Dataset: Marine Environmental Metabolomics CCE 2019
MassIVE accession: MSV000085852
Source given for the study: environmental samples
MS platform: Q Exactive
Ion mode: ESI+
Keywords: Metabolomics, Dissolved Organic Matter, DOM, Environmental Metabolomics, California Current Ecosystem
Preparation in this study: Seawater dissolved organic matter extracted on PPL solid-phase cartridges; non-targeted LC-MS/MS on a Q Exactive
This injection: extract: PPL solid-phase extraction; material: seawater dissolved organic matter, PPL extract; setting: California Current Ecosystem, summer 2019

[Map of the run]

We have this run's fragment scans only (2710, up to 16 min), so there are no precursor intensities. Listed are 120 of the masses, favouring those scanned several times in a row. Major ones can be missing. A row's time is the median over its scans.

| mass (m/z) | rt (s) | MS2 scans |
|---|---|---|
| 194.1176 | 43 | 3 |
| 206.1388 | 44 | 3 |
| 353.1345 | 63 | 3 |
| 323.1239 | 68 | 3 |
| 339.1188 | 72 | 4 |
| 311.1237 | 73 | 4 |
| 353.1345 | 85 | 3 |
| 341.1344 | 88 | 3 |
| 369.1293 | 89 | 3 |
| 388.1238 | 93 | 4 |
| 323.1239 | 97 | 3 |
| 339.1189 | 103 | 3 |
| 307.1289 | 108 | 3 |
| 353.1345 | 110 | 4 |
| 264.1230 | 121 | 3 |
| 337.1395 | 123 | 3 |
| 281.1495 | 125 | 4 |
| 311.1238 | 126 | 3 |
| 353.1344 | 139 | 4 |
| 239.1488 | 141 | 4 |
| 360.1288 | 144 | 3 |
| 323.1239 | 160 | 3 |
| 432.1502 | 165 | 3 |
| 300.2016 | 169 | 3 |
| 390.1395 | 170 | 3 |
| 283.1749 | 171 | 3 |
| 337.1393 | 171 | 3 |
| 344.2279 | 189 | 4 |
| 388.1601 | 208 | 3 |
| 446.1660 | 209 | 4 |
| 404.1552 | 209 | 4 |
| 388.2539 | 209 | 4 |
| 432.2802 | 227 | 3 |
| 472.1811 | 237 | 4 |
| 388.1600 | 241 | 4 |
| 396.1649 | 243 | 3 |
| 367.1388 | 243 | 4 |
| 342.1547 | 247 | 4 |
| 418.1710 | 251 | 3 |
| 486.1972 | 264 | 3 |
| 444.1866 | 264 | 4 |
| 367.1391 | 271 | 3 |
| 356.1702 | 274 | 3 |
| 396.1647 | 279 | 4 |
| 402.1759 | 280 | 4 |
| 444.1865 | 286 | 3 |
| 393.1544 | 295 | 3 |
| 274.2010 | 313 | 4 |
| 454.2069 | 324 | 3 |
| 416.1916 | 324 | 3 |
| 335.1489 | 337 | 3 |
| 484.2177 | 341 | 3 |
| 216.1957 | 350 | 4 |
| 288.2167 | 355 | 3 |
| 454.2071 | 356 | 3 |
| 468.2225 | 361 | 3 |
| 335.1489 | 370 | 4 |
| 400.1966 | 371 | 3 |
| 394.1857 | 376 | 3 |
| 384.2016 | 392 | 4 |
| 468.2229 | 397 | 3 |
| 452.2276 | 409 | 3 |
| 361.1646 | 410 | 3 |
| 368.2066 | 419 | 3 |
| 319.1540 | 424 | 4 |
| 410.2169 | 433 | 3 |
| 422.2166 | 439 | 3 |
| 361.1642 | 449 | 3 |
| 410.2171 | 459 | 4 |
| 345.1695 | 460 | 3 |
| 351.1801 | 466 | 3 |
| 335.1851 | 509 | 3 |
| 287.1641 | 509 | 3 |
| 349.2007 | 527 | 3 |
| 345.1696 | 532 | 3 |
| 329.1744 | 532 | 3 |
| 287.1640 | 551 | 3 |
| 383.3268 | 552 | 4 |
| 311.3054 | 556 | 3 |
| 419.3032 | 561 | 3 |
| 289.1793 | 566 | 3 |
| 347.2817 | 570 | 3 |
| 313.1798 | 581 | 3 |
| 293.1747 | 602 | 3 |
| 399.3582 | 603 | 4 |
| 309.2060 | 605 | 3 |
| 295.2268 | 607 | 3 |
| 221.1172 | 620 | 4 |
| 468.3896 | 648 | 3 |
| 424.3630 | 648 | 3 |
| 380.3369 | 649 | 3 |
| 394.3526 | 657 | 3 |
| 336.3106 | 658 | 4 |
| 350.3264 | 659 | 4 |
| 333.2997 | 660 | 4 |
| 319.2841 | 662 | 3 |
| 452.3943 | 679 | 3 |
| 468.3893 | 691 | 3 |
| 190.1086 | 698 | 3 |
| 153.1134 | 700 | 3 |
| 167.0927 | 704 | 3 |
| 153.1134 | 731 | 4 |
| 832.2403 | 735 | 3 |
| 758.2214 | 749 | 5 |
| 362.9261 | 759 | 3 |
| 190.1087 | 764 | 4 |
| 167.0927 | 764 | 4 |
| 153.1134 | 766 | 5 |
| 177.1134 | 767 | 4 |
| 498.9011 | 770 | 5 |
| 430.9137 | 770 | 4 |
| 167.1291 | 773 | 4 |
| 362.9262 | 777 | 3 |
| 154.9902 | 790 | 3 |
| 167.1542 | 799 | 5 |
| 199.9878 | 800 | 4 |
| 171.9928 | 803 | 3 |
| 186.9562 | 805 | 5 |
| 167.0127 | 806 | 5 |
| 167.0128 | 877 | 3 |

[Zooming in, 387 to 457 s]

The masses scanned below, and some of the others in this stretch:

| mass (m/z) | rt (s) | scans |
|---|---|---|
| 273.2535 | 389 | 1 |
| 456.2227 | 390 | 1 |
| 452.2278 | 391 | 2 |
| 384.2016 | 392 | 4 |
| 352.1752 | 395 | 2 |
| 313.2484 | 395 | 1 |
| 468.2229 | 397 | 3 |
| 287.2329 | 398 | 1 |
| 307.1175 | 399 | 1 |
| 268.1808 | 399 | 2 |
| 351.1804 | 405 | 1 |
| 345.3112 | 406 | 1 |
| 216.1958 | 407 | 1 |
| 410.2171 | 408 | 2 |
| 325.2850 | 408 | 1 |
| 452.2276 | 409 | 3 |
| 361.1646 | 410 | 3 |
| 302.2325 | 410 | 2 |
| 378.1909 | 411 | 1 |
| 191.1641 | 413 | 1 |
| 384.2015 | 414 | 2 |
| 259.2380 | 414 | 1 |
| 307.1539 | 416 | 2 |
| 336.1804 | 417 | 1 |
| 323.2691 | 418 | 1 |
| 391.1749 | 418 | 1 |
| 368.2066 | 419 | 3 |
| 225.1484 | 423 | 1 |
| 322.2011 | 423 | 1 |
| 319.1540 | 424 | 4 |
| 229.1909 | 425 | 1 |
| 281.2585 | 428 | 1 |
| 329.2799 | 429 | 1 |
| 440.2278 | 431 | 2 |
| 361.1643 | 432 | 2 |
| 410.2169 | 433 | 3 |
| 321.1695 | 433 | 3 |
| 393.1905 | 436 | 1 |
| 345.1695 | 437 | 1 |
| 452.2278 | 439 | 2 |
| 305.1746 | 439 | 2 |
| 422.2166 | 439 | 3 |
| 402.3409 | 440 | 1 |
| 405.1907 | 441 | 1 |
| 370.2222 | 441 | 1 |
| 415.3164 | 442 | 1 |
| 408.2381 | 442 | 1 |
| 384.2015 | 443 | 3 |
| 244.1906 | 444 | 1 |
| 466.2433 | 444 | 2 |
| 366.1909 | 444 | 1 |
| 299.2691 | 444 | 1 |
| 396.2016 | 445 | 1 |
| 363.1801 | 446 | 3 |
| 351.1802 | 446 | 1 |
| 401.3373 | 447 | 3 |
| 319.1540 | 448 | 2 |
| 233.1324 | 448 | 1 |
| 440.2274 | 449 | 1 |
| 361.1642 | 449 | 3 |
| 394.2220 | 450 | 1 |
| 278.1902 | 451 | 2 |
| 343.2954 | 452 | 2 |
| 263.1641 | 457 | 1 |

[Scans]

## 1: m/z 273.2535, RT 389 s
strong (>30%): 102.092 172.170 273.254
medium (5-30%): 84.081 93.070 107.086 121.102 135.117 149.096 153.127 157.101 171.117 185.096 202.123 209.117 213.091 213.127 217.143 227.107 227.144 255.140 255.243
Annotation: Tentative composition C15H33N2O2+. Estimated probability 0.80.
Peak assignments:
  273.254 precursor
  172.170 C10H22NO+ (loss of C5H11NO)
  149.096 C10H13O+
  135.117 C10H15+
  121.102 C9H13+
  107.086 C8H11+
  102.092 C5H12NO+ (loss of C10H21NO)
  93.070 C7H9+
  84.081 C5H10N+ (loss of C10H23NO2)

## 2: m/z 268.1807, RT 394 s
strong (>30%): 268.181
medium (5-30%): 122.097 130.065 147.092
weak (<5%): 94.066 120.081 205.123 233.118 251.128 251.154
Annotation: Likely formula C17H21N3 ([M+H]+, ion C17H22N3+). Estimated probability 0.96. Likely class: Benzene and substituted derivatives.
Peak assignments:
  268.181 precursor
  251.154 C17H19N2+ (loss of NH3)
  147.092 C9H11N2+ (loss of C8H11N)
  130.065 C9H8N+ (loss of C8H14N2)
  122.097 C8H12N+ (loss of C9H10N2)
  120.081 C8H10N+ (loss of C9H12N2)
  94.066 C6H8N+ (loss of C11H14N2)

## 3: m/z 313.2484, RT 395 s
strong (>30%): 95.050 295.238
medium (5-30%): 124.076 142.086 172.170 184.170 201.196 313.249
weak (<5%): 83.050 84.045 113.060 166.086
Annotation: Likely formula C17H32N2O3 ([M+H]+, ion C17H33N2O3+). Estimated probability 0.83.
Peak assignments:
  313.249 precursor
  295.238 C17H31N2O2+ (loss of H2O)
  201.196 C11H25N2O+ (loss of C6H8O2)
  184.170 C11H22NO+ (loss of C6H11NO2)
  172.170 C10H22NO+ (loss of C7H11NO2)
  142.086 C7H12NO2+ (loss of C10H21NO)
  124.076 C7H10NO+ (loss of C10H23NO2)
  95.050 C6H7O+

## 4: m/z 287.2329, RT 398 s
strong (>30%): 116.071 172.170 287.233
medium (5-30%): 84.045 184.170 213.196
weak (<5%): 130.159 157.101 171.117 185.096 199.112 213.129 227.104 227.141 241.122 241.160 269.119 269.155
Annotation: Likely formula C15H30N2O3 ([M+H]+, ion C15H31N2O3+). Estimated probability 0.93. Likely class: Carboxylic acids and derivatives.
Peak assignments:
  287.233 precursor
  213.196 C12H25N2O+ (loss of C3H6O2)
  184.170 C11H22NO+ (loss of C4H9NO2)
  172.170 C10H22NO+ (loss of C5H9NO2)
  157.101 C12H13+
  130.159 C8H20N+ (loss of C7H11NO3)
  116.071 C5H10NO2+ (loss of C10H21NO)
  84.045 C4H6NO+

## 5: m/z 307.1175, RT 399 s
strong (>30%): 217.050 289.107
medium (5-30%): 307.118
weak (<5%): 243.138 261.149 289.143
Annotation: Likely formula C16H18O6 ([M+H]+, ion C16H19O6+). Estimated probability 0.91.
Peak assignments:
  307.118 precursor
  289.107 C16H17O5+ (loss of H2O)
  217.050 C12H9O4+ (loss of C4H10O2)

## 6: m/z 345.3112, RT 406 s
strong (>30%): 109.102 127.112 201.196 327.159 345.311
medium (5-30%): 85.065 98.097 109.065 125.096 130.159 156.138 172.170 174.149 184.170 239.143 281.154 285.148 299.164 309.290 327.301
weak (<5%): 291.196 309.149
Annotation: Ion formula C19H41N2O3+; adduct and structure open. Estimated probability 0.93.
Peak assignments:
  345.311 precursor
  201.196 C11H25N2O+ (loss of C8H16O2)
  184.170 C11H22NO+ (loss of C8H19NO2)
  174.149 C9H20NO2+ (loss of C10H21NO)
  172.170 C10H22NO+ (loss of C9H19NO2)
  156.138 C9H18NO+ (loss of C10H23NO2)
  130.159 C8H20N+
  127.112 C8H15O+
  125.096 C8H13O+
  109.102 C8H13+
  109.065 C7H9O+
  98.097 C6H12N+
  85.065 C5H9O+

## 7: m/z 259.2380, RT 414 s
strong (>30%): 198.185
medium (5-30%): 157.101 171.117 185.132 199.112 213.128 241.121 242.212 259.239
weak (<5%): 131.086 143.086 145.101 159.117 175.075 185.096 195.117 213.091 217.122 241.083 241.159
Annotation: Likely formula C14H30N2O2 ([M+H]+, ion C14H31N2O2+). Estimated probability 0.82.
Peak assignments:
  259.239 precursor
  242.212 C14H28NO2+ (loss of NH3)
  198.185 C12H24NO+ (loss of C2H7NO)

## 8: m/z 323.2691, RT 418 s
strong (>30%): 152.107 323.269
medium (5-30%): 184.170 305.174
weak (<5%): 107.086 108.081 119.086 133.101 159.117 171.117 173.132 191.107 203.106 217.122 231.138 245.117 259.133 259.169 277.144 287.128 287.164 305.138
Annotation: Tentative composition C19H35N2O2+. Estimated probability 0.57.
Peak assignments:
  323.269 precursor
  184.170 C11H22NO+ (loss of C8H13NO)
  173.132 C13H17+
  171.117 C13H15+
  159.117 C12H15+
  152.107 C9H14NO+ (loss of C10H21NO)
  133.101 C10H13+ (loss of C9H22N2O2)
  119.086 C9H11+
  108.081 C7H10N+
  107.086 C8H11+

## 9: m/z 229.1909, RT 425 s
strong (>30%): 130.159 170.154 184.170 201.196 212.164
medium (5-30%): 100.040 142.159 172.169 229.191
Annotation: Likely formula C12H24N2O2 ([M+H]+, ion C12H25N2O2+). Estimated probability 0.75.
Peak assignments:
  229.191 precursor
  212.164 C12H22NO2+ (loss of NH3)
  201.196 C11H25N2O+ (loss of CO)
  184.170 C11H22NO+ (loss of CH3NO)
  172.169 C10H22NO+ (loss of C2H3NO)
  170.154 C10H20NO+ (loss of C2H5NO)
  142.159 C9H20N+ (loss of C3H5NO2)
  130.159 C8H20N+ (loss of C4H5NO2)
  100.040 C4H6NO2+ (loss of C8H19N)

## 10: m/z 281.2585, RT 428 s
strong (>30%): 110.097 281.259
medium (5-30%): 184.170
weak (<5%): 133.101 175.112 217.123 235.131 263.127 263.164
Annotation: Likely formula C17H32N2O ([M+H]+, ion C17H33N2O+). Estimated probability 0.77.
Peak assignments:
  281.259 precursor
  184.170 C11H22NO+ (loss of C6H11N)
  110.097 C7H12N+ (loss of C10H21NO)

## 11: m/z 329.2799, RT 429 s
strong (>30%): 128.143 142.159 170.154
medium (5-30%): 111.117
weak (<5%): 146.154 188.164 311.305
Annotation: Likely formula C18H36N2O3 ([M+H]+, ion C18H37N2O3+). Estimated probability 0.75.
Possible structures for C18H36N2O3 [M+H]+ (probability):
  CCCCN(CC)C(=O)COCC(=O)N(CCCC)CCCC (in silico) (0.11)
  none of these (0.89)
Peak assignments:
  188.164 C10H22NO2+ (loss of C8H15NO)
  170.154 C10H20NO+ (loss of C8H17NO2)
  146.154 C8H20NO+ (loss of C10H17NO2)
  142.159 C9H20N+ (loss of C9H17NO3)
  128.143 C8H18N+
  111.117 C8H15+

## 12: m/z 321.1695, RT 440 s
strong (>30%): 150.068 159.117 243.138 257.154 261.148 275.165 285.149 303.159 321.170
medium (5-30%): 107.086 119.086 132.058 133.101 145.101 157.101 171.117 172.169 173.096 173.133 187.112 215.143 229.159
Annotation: Ion formula C18H25O5+; adduct and structure open. Estimated probability 1.00.
Peak assignments:
  321.170 precursor
  303.159 C18H23O4+ (loss of H2O)
  285.149 C18H21O3+ (loss of 2 H2O)
  275.165 C17H23O3+ (loss of CH2O2)
  257.154 C17H21O2+ (loss of CH2O2 + H2O)
  243.138 C16H19O2+ (loss of C2H6O3)
  229.159 C16H21O+ (loss of C2H4O4)
  215.143 C15H19O+ (loss of C3H6O4)
  187.112 C13H15O+ (loss of C5H10O4)
  173.133 C13H17+ (loss of C5H8O5)
  173.096 C12H13O+ (loss of C6H12O4)
  171.117 C13H15+ (loss of C5H10O5)
  159.117 C12H15+ (loss of C6H10O5)
  157.101 C12H13+ (loss of C6H12O5)
  150.068 C9H10O2+•
  145.101 C11H13+ (loss of C7H12O5)
  133.101 C10H13+ (loss of C8H12O5)
  132.058 C9H8O+•
  119.086 C9H11+
  107.086 C8H11+

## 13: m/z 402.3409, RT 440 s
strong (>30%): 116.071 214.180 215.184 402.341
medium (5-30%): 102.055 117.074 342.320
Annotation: Likely formula C22H44N2O4 ([M+H]+, ion C22H45N2O4+). What was isolated is the M+1 isotope of that ion. Estimated probability 0.88.

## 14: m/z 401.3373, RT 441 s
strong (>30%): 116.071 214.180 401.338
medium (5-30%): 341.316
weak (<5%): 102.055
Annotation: Likely formula C22H44N2O4 ([M+H]+, ion C22H45N2O4+). Estimated probability 0.97.
Peak assignments:
  401.338 precursor
  214.180 C12H24NO2+ (loss of C10H21NO2)
  116.071 C5H10NO2+

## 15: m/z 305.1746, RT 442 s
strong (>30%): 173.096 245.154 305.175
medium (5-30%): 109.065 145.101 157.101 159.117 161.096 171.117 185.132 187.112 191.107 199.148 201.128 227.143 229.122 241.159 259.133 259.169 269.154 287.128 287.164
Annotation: Ion formula C18H25O4+; adduct and structure open. Estimated probability 1.00.
Peak assignments:
  305.175 precursor
  269.154 C18H21O2+ (loss of 2 H2O)
  259.169 C17H23O2+ (loss of CH2O2)
  259.133 C16H19O3+ (loss of C2H6O)
  245.154 C16H21O2+ (loss of C2H4O2)
  241.159 C17H21O+ (loss of CH2O2 + H2O)
  229.122 C15H17O2+ (loss of C3H8O2)
  227.143 C16H19O+ (loss of C2H6O3)
  201.128 C14H17O+ (loss of C4H8O3)
  191.107 C12H15O2+ (loss of C6H10O2)
  187.112 C13H15O+ (loss of C5H10O3)
  185.132 C14H17+ (loss of C4H8O4)
  173.096 C12H13O+ (loss of C6H12O3)
  171.117 C13H15+ (loss of C5H10O4)
  161.096 C11H13O+ (loss of C7H12O3)
  159.117 C12H15+ (loss of C6H10O4)
  157.101 C12H13+ (loss of C6H12O4)
  145.101 C11H13+ (loss of C7H12O4)
  109.065 C7H9O+ (loss of C11H16O3)

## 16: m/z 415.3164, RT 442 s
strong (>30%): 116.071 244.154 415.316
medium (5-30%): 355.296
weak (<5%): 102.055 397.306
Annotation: Best formula C22H42N2O5 as [M+H]+; not identified further.
Peak assignments:
  415.316 precursor
  355.296 C20H39N2O3+ (loss of C2H4O2)
  244.154 C12H22NO4+ (loss of C10H21NO)
  116.071 C5H10NO2+
  102.055 C4H8NO2+

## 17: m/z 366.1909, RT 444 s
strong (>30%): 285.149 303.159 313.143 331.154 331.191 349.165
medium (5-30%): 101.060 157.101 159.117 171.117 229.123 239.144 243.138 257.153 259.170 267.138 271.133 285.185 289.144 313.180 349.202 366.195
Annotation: Likely formula C19H24O6 ([M+NH4]+, ion C19H28NO6+). Estimated probability 0.98.
Peak assignments:
  366.195 precursor
  349.165 C19H25O6+ (loss of NH3)
  331.154 C19H23O5+ (loss of H2O + NH3)
  303.159 C18H23O4+ (loss of CH5NO2)
  289.144 C17H21O4+ (loss of C2H7NO2)
  285.149 C18H21O3+
  271.133 C17H19O3+
  267.138 C18H19O2+
  259.170 C17H23O2+ (loss of C2H5NO4)
  257.153 C17H21O2+ (loss of C2H7NO4)
  243.138 C16H19O2+ (loss of C3H9NO4)
  239.144 C17H19O+
  229.123 C15H17O2+ (loss of C4H11NO4)
  171.117 C13H15+ (loss of C6H13NO6)
  159.117 C12H15+
  157.101 C12H13+
  101.060 C5H9O2+

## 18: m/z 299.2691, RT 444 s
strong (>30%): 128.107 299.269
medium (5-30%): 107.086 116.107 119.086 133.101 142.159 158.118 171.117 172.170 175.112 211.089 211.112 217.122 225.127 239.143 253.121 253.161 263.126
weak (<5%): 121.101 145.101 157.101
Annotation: Tentative composition C17H35N2O2+. Estimated probability 0.57.
Peak assignments:
  299.269 precursor
  172.170 C10H22NO+ (loss of C7H13NO)
  158.118 C8H16NO2+ (loss of C9H19N)
  157.101 C12H13+
  145.101 C11H13+
  142.159 C9H20N+ (loss of C8H15NO2)
  133.101 C10H13+
  128.107 C7H14NO+ (loss of C10H21NO)
  121.101 C9H13+
  119.086 C9H11+
  116.107 C6H14NO+ (loss of C11H21NO)
  107.086 C8H11+

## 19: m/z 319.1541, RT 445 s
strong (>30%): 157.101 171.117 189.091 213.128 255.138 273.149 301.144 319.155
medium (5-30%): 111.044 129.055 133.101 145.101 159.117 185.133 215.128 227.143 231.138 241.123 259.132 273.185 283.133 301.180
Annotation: Ion formula C18H23O5+; adduct and structure open. Estimated probability 1.00.
Peak assignments:
  319.155 precursor
  301.144 C18H21O4+ (loss of H2O)
  283.133 C18H19O3+ (loss of 2 H2O)
  273.149 C17H21O3+ (loss of CH2O2)
  255.138 C17H19O2+ (loss of CH2O2 + H2O)
  241.123 C16H17O2+ (loss of C2H6O3)
  231.138 C15H19O2+ (loss of C3H4O3)
  215.128 C11H19O4+ (loss of C7H4O)
  213.128 C15H17O+ (loss of C3H6O4)
  189.091 C12H13O2+ (loss of C6H10O3)
  185.133 C14H17+ (loss of C4H6O5)
  171.117 C13H15+ (loss of C5H8O5)
  159.117 C12H15+ (loss of C6H8O5)
  157.101 C12H13+ (loss of C6H10O5)
  145.101 C11H13+ (loss of C7H10O5)
  133.101 C10H13+ (loss of C8H10O5)
  129.055 C6H9O3+ (loss of C12H14O2)
  111.044 C6H7O2+

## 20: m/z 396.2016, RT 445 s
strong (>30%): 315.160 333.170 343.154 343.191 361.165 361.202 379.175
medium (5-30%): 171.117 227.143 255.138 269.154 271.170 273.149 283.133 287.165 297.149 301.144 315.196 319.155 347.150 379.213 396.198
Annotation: Likely formula C20H26O7 ([M+NH4]+, ion C20H30NO7+). Estimated probability 0.95.
Peak assignments:
  396.198 precursor
  379.175 C20H27O7+ (loss of NH3)
  361.165 C20H25O6+ (loss of H2O + NH3)
  347.150 C19H23O6+
  333.170 C19H25O5+ (loss of CH5NO2)
  319.155 C18H23O5+ (loss of C2H7NO2)
  315.160 C19H23O4+
  301.144 C18H21O4+
  297.149 C19H21O3+
  287.165 C18H23O3+ (loss of C2H7NO4)
  283.133 C18H19O3+
  273.149 C17H21O3+ (loss of C3H9NO4)
  271.170 C18H23O2+ (loss of C2H7NO5)
  269.154 C18H21O2+
  255.138 C17H19O2+
  227.143 C16H19O+ (loss of C4H11NO6)
  171.117 C13H15+

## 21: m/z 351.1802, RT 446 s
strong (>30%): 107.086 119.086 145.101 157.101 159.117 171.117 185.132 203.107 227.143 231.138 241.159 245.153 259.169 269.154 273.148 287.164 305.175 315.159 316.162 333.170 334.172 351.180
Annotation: Likely formula C19H26O6 ([M+H]+, ion C19H27O6+). Estimated probability 0.92.
Peak assignments:
  351.180 precursor
  315.159 C19H23O4+ (loss of 2 H2O)
  305.175 C18H25O4+ (loss of CH2O2)
  287.164 C18H23O3+ (loss of CH2O2 + H2O)
  273.148 C17H21O3+ (loss of C2H6O3)
  269.154 C18H21O2+
  259.169 C17H23O2+ (loss of C2H4O4)
  241.159 C17H21O+ (loss of C2H6O5)
  231.138 C15H19O2+ (loss of C4H8O4)
  227.143 C16H19O+ (loss of C3H8O5)
  203.107 C13H15O2+ (loss of C6H12O4)
  185.132 C14H17+ (loss of C5H10O6)
  171.117 C13H15+ (loss of C6H12O6)
  159.117 C12H15+ (loss of C7H12O6)
  157.101 C12H13+ (loss of C7H14O6)
  145.101 C11H13+
  119.086 C9H11+
  107.086 C8H11+

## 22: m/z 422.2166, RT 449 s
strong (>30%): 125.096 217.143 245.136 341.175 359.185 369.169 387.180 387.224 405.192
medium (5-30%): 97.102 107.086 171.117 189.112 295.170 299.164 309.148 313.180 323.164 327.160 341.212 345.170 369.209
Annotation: Likely formula C22H28O7 ([M+NH4]+, ion C22H32NO7+). Estimated probability 0.93.
Peak assignments:
  405.192 C22H29O7+ (loss of NH3)
  359.185 C21H27O5+ (loss of CH5NO2)
  345.170 C20H25O5+ (loss of C2H7NO2)
  327.160 C20H23O4+
  299.164 C19H23O3+ (loss of C3H9NO4)
  295.170 C20H23O2+
  189.112 C9H17O4+
  171.117 C13H15+
  125.096 C8H13O+
  107.086 C8H11+
  97.102 C7H13+

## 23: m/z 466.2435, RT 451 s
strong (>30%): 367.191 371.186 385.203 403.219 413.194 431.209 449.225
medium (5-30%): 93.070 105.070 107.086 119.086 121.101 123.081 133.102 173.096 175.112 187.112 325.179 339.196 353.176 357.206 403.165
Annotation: Likely formula C24H32O8 ([M+NH4]+, ion C24H36NO8+). Estimated probability 0.96.
Peak assignments:
  431.209 C24H31O7+ (loss of H2O + NH3)
  385.203 C23H29O5+
  371.186 C22H27O5+
  367.191 C23H27O4+
  353.176 C22H25O4+
  339.196 C22H27O3+
  187.112 C13H15O+
  175.112 C12H15O+
  173.096 C12H13O+
  133.102 C10H13+
  123.081 C8H11O+
  121.101 C9H13+
  119.086 C9H11+
  107.086 C8H11+
  105.070 C8H9+
  93.070 C7H9+

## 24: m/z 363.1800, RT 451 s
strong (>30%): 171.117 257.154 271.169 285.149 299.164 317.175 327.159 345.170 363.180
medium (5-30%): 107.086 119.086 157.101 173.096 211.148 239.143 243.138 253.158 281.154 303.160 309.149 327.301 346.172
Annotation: Likely formula C20H26O6 ([M+H]+, ion C20H27O6+). Estimated probability 0.93.
Peak assignments:
  363.180 precursor
  345.170 C20H25O5+ (loss of H2O)
  327.159 C20H23O4+ (loss of 2 H2O)
  317.175 C19H25O4+ (loss of CH2O2)
  309.149 C20H21O3+ (loss of 3 H2O)
  303.160 C18H23O4+ (loss of C2H4O2)
  285.149 C18H21O3+ (loss of C2H6O3)
  281.154 C19H21O2+
  271.169 C18H23O2+ (loss of C2H4O4)
  257.154 C17H21O2+ (loss of C3H6O4)
  243.138 C16H19O2+ (loss of C4H8O4)
  239.143 C17H19O+ (loss of C3H8O5)
  211.148 C16H19+ (loss of C4H8O6)
  173.096 C12H13O+ (loss of C8H14O5)
  171.117 C13H15+ (loss of C7H12O6)
  157.101 C12H13+
  119.086 C9H11+
  107.086 C8H11+

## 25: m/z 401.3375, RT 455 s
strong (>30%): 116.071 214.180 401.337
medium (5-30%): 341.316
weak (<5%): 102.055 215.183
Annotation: Likely formula C22H44N2O4 ([M+H]+, ion C22H45N2O4+). Estimated probability 0.97.
Peak assignments:
  401.337 precursor
  214.180 C12H24NO2+ (loss of C10H21NO2)
  116.071 C5H10NO2+

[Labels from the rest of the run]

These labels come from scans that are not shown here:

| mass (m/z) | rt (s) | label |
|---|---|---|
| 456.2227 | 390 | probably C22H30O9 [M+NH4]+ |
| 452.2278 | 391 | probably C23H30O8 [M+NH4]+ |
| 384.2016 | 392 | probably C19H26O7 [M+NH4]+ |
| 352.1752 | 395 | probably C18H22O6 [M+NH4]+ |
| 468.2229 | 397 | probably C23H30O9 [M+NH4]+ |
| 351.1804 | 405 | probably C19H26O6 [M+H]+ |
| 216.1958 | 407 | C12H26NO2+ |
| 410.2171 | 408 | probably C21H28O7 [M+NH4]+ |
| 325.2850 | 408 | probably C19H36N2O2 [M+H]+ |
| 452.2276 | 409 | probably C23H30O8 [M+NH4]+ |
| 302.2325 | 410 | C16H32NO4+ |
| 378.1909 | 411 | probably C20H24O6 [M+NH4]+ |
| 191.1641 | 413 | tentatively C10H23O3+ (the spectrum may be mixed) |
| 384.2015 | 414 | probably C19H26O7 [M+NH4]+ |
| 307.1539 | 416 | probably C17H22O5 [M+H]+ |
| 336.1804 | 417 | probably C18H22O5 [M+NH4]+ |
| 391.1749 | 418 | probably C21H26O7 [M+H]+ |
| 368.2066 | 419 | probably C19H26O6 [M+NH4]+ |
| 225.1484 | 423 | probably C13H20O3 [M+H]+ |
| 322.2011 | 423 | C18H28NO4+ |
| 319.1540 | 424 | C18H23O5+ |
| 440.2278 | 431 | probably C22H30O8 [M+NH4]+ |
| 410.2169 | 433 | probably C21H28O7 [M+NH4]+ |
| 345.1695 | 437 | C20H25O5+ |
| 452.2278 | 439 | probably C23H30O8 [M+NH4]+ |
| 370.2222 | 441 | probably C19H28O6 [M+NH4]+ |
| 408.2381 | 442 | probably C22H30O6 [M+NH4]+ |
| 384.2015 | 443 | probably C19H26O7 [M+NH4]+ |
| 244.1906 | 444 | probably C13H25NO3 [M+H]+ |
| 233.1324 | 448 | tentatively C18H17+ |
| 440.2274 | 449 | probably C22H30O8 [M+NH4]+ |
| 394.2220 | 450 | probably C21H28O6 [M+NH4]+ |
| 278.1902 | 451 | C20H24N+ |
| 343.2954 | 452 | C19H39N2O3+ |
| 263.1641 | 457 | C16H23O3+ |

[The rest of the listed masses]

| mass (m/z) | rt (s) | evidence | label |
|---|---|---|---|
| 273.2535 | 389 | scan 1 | tentatively C15H33N2O2+ |
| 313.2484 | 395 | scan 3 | probably C17H32N2O3 [M+H]+ |
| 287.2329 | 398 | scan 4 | probably C15H30N2O3 [M+H]+ |
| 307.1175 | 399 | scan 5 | probably C16H18O6 [M+H]+ |
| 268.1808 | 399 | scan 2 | probably C17H21N3 [M+H]+ |
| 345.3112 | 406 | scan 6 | C19H41N2O3+ |
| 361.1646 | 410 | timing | probably [M+H]+ of the molecule that gives 378.1909 (C20H24O6) |
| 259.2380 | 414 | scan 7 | probably C14H30N2O2 [M+H]+ |
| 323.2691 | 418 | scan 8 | tentatively C19H35N2O2+ |
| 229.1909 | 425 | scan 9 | probably C12H24N2O2 [M+H]+ |
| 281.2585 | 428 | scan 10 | probably C17H32N2O [M+H]+ |
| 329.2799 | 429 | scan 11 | probably C18H36N2O3 [M+H]+ |
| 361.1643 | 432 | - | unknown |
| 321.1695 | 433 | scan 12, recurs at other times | C18H25O5+ (perhaps background, or a peak's tail) |
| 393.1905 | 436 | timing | probably [M+H]+ of the molecule that gives 410.2169 (C21H28O7) |
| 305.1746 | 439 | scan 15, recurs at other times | C18H25O4+ (perhaps background, or a peak's tail) |
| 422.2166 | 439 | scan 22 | probably C22H28O7 [M+NH4]+ |
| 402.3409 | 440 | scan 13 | perhaps an isotope peak of C22H45N2O4+ |
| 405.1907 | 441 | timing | probably [M+H]+ of the molecule that gives 422.2166 (C22H28O7) |
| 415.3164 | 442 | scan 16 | probably C22H42N2O5 [M+H]+ |
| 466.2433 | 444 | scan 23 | probably C24H32O8 [M+NH4]+ |
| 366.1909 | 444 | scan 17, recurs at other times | probably C19H24O6 [M+NH4]+ (perhaps background, or a peak's tail) |
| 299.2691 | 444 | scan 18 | tentatively C17H35N2O2+ |
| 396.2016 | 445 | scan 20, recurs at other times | probably C20H26O7 [M+NH4]+ (perhaps background, or a peak's tail) |
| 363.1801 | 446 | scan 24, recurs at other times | probably C20H26O6 [M+H]+ (perhaps background, or a peak's tail) |
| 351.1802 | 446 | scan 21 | probably C19H26O6 [M+H]+ |
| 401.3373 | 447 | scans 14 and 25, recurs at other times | probably C22H44N2O4 [M+H]+ (perhaps background, or a peak's tail) |
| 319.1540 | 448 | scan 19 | C18H23O5+ |
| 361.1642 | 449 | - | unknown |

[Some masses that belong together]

- At 411 s, 2 masses probably come from one molecule, C20H24O6: 378.1909 [M+NH4]+ and 361.1646 [M+H]+.
- At 433 s, 2 masses probably come from one molecule, C21H28O7: 410.2169 [M+NH4]+ and 393.1905 [M+H]+.
- At 439 s, 2 masses probably come from one molecule, C22H28O7: 422.2166 [M+NH4]+ and 405.1907 [M+H]+.